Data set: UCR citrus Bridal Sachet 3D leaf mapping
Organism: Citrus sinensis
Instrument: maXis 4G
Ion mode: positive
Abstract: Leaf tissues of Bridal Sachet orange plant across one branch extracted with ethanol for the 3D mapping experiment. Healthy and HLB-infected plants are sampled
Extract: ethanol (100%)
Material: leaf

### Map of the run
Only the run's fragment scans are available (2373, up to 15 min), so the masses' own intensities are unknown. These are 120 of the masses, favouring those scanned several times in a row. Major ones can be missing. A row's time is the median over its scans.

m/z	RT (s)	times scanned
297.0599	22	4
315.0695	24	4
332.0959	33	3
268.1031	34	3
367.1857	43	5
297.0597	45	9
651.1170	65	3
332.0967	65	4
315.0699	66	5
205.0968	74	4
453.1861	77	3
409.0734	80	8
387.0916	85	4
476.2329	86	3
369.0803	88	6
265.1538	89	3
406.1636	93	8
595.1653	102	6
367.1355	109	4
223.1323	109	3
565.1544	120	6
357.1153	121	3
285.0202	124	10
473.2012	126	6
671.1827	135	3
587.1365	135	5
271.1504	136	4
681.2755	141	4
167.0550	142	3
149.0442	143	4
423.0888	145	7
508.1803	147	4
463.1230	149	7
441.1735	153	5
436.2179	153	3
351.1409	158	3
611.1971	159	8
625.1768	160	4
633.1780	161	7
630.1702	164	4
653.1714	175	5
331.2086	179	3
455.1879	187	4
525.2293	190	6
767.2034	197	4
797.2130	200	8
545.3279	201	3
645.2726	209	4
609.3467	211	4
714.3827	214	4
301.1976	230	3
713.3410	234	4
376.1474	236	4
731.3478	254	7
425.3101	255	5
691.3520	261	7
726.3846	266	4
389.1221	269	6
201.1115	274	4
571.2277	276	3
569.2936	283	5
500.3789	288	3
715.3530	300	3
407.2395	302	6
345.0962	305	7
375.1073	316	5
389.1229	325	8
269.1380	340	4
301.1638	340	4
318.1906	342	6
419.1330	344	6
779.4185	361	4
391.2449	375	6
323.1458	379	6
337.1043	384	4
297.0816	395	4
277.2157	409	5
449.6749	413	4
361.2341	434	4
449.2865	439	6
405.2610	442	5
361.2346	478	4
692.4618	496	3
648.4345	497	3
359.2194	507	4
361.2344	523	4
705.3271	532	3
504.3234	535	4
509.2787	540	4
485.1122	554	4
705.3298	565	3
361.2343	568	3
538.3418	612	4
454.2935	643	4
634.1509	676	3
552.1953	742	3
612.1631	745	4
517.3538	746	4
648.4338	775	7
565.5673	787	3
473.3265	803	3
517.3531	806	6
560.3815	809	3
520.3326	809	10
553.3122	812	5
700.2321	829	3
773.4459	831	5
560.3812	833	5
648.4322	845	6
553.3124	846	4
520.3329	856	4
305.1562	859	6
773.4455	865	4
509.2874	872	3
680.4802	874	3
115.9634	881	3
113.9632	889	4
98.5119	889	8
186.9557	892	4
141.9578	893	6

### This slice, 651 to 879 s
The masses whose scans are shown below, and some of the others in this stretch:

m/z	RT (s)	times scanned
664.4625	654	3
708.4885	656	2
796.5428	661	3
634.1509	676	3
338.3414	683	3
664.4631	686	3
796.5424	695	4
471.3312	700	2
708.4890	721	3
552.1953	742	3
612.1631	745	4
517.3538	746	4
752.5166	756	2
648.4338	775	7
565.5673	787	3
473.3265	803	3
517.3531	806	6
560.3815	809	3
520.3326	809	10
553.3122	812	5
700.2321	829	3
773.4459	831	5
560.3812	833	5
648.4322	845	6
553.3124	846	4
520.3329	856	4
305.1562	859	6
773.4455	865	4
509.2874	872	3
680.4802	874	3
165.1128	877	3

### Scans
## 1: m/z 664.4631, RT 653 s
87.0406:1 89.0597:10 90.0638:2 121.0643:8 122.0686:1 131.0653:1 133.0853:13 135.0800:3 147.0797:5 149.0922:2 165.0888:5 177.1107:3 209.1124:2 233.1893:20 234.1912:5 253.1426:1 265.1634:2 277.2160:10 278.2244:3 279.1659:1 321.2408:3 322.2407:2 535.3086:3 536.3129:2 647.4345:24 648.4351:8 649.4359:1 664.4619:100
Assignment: Composition C34H66NO11+; not identified further. Class: Benzene and substituted derivatives.
Peaks:
664.4619 precursor
647.4345 C34H63O11+
535.3086 C26H47O11+
321.2408 C20H33O3+
277.2160 C18H29O2+
265.1634 C12H25O6+
253.1426 C14H21O4+
233.1893 C16H25O+
177.1107 C8H17O4+
165.0888 C10H13O2+
147.0797 C10H11O+
135.0800 C9H11O+
133.0853 C6H13O3+
121.0643 C8H9O+
89.0597 C4H9O2+

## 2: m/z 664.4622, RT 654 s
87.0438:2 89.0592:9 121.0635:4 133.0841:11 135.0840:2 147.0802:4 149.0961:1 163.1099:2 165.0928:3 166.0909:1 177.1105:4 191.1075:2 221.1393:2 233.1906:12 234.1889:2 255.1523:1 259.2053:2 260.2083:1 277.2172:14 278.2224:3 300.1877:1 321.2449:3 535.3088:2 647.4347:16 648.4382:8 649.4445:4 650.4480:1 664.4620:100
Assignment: Composition C34H66NO11+; not identified further. Class: Benzene and substituted derivatives.
Peaks:
664.4620 precursor
647.4347 C34H63O11+
535.3088 C26H47O11+
277.2172 C18H29O2+
259.2053 C18H27O+
233.1906 C16H25O+
221.1393 C10H21O5+
191.1075 C12H15O2+
177.1105 C8H17O4+
163.1099 C11H15O+
149.0961 C10H13O+
147.0802 C10H11O+
133.0841 C6H13O3+
121.0635 C8H9O+
89.0592 C4H9O2+
87.0438 C4H7O2+

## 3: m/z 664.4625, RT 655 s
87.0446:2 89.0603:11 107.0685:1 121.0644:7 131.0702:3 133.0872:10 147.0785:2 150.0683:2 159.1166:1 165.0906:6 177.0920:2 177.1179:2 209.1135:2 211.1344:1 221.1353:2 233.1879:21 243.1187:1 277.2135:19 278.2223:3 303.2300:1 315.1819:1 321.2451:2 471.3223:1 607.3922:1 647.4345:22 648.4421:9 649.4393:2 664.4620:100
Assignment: Composition C34H66NO11+; not identified further. Class: Benzene and substituted derivatives.
Peaks:
664.4620 precursor
647.4345 C34H63O11+
303.2300 C20H31O2+
277.2135 C18H29O2+
233.1879 C16H25O+
177.0920 C11H13O2+
165.0906 C10H13O2+
159.1166 C12H15+
147.0785 C10H11O+
131.0702 C6H11O3+
121.0644 C8H9O+
107.0685 C4H11O3+
89.0603 C4H9O2+
87.0446 C4H7O2+

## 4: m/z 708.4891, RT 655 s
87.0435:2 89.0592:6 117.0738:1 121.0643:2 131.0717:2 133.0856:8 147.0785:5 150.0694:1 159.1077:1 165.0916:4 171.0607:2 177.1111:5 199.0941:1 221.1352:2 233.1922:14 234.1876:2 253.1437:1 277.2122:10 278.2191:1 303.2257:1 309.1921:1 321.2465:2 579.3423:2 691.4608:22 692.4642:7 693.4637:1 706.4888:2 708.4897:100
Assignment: Ion C36H70NO12+, likely [M+NH4]+ of C36H66O12; structure open.
Peaks:
708.4897 precursor
691.4608 C36H67O12+
253.1437 C14H21O4+
199.0941 C10H15O4+
177.1111 C8H17O4+
165.0916 C10H13O2+
147.0785 C10H11O+
133.0856 C6H13O3+
121.0643 C8H9O+
89.0592 C4H9O2+
87.0435 C4H7O2+
Structure candidates for C36H66O12 [M+NH4]+, most likely first:
0.51 Octoxynol-11, CC(C)(C)CC(C)(C)c1ccc(OCCOCCOCCOCCOCCOCCOCCOCCOCCOCCOCCO)cc1
0.11 CCCCCCCCc1ccc(OCCOCCOCCOCCOCCOCCOCCOCCOCCOCCOCCO)cc1
0.38 not listed

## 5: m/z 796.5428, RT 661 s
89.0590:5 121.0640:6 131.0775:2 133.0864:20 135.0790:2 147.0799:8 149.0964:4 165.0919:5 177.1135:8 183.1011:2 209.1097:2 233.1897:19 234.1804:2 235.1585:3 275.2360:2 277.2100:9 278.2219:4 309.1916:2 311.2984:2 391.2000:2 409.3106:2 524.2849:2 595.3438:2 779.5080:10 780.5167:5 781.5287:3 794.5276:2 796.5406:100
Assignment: Composition C40H78NO14+; not identified further.
Peaks:
796.5406 precursor
779.5080 C40H75O14+
309.1916 C14H29O7+
275.2360 C19H31O+
233.1897 C16H25O+
183.1011 C10H15O3+
165.0919 C10H13O2+
149.0964 C10H13O+
147.0799 C10H11O+
135.0790 C9H11O+
133.0864 C6H13O3+
121.0640 C8H9O+
89.0590 C4H9O2+

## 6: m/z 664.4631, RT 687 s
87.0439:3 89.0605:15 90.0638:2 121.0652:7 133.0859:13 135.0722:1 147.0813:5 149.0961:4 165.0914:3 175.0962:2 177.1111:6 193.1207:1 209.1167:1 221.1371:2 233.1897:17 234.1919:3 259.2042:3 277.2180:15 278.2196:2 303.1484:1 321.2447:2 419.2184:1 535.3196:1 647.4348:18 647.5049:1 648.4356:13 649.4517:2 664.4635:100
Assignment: Composition C34H66NO11+; not identified further. Class: Benzene and substituted derivatives.
Peaks:
664.4635 precursor
648.4356 C33H62NO11+
647.4348 C34H63O11+
259.2042 C18H27O+
233.1897 C16H25O+
221.1371 C10H21O5+
209.1167 C12H17O3+
193.1207 C12H17O2+
177.1111 C8H17O4+
175.0962 C8H15O4+
165.0914 C10H13O2+
149.0961 C10H13O+
147.0813 C10H11O+
133.0859 C6H13O3+
121.0652 C8H9O+
89.0605 C4H9O2+
87.0439 C4H7O2+

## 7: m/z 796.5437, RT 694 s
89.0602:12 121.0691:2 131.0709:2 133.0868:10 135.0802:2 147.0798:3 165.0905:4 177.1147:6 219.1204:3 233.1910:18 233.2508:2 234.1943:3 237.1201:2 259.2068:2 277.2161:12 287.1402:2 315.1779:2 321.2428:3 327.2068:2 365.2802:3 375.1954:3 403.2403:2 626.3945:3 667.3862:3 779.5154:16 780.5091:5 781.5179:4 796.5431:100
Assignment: Composition C40H78NO14+; not identified further.
Peaks:
796.5431 precursor
780.5091 C39H74NO14+
779.5154 C40H75O14+
667.3862 C32H59O14+
403.2403 C31H31+
375.1954 C25H27O3+
365.2802 C26H37O+
327.2068 C25H27+
321.2428 C20H33O3+
315.1779 C16H27O6+
287.1402 C21H19O+
277.2161 C18H29O2+
259.2068 C18H27O+
233.1910 C16H25O+
219.1204 C10H19O5+
165.0905 C10H13O2+
147.0798 C10H11O+
135.0802 C9H11O+
133.0868 C6H13O3+
131.0709 C6H11O3+
89.0602 C4H9O2+

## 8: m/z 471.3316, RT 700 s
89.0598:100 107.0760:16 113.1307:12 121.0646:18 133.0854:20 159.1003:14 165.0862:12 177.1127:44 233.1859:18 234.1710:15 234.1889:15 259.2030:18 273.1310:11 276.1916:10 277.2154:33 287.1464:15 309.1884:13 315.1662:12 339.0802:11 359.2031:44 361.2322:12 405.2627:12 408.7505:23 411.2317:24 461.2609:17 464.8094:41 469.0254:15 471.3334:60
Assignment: Composition C26H47O7+; not identified further. Another ion of the same compound would help confirm this.
Peaks:
471.3334 precursor
405.2627 C24H37O5+
359.2031 C18H31O7+
309.1884 C14H29O7+
287.1464 C14H23O6+
277.2154 C18H29O2+
273.1310 C13H21O6+
259.2030 C18H27O+
159.1003 C8H15O3+
121.0646 C8H9O+
113.1307 C8H17+

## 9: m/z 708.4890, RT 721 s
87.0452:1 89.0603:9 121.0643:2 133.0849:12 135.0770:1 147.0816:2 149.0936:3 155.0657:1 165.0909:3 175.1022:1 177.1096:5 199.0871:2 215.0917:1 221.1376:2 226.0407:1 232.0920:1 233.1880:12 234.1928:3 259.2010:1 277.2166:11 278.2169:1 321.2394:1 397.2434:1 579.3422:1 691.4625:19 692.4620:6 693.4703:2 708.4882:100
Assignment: Composition C36H70NO12+; not identified further.
Peaks:
708.4882 precursor
692.4620 C35H66NO12+
691.4625 C36H67O12+
397.2434 C18H37O9+
321.2394 C20H33O3+
277.2166 C18H29O2+
233.1880 C16H25O+
221.1376 C10H21O5+
215.0917 C10H15O5+
165.0909 C10H13O2+
133.0849 C6H13O3+
121.0643 C8H9O+
89.0603 C4H9O2+
87.0452 C4H7O2+

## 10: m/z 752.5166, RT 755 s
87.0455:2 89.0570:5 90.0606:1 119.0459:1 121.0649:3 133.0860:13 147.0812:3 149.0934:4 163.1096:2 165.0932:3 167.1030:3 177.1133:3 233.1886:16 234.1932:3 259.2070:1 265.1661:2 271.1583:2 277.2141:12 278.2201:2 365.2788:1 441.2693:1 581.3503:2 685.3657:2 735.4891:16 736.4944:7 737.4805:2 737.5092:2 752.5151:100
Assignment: Composition C38H74NO13+; not identified further.
Peaks:
752.5151 precursor
735.4891 C38H71O13+
581.3503 C28H53O12+
441.2693 C20H41O10+
277.2141 C18H29O2+
259.2070 C18H27O+
233.1886 C16H25O+
163.1096 C11H15O+
147.0812 C10H11O+
133.0860 C6H13O3+
121.0649 C8H9O+

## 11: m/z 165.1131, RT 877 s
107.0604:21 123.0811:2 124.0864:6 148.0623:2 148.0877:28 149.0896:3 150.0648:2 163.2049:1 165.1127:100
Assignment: Composition C8H13N4+; not identified further.
Peaks:
165.1127 precursor
148.0877 C8H10N3+
124.0864 C6H10N3+
107.0604 C6H7N2+

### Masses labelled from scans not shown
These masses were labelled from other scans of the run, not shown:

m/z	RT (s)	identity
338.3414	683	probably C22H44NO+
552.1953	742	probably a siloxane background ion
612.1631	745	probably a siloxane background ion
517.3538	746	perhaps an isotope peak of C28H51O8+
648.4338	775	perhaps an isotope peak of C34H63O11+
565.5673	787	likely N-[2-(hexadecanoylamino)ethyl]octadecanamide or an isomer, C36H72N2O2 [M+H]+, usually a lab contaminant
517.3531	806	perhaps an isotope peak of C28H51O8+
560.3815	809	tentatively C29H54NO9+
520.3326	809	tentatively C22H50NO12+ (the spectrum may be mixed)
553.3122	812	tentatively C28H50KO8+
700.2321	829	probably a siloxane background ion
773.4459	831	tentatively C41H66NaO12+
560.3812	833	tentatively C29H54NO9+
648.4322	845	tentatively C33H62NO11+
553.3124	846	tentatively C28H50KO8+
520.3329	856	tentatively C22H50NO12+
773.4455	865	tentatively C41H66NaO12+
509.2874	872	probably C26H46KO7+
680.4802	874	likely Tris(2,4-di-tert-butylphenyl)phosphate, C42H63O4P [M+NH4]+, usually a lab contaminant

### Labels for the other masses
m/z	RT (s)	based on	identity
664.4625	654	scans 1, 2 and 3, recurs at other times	C34H66NO11+ (perhaps background, or a peak's tail)
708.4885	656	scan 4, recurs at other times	probably C36H66O12 [M+NH4]+ (perhaps background, or a peak's tail)
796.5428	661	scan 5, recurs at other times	C40H78NO14+ (perhaps background, or a peak's tail)
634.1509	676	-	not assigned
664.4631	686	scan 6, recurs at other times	C34H66NO11+ (perhaps background, or a peak's tail)
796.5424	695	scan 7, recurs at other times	C40H78NO14+ (perhaps background, or a peak's tail)
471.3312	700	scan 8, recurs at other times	probably C26H47O7+ (perhaps background, or a peak's tail)
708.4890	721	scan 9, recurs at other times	C36H70NO12+ (perhaps background, or a peak's tail)
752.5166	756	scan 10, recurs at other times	C38H74NO13+ (perhaps background, or a peak's tail)
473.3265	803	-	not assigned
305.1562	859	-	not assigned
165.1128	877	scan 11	C8H13N4+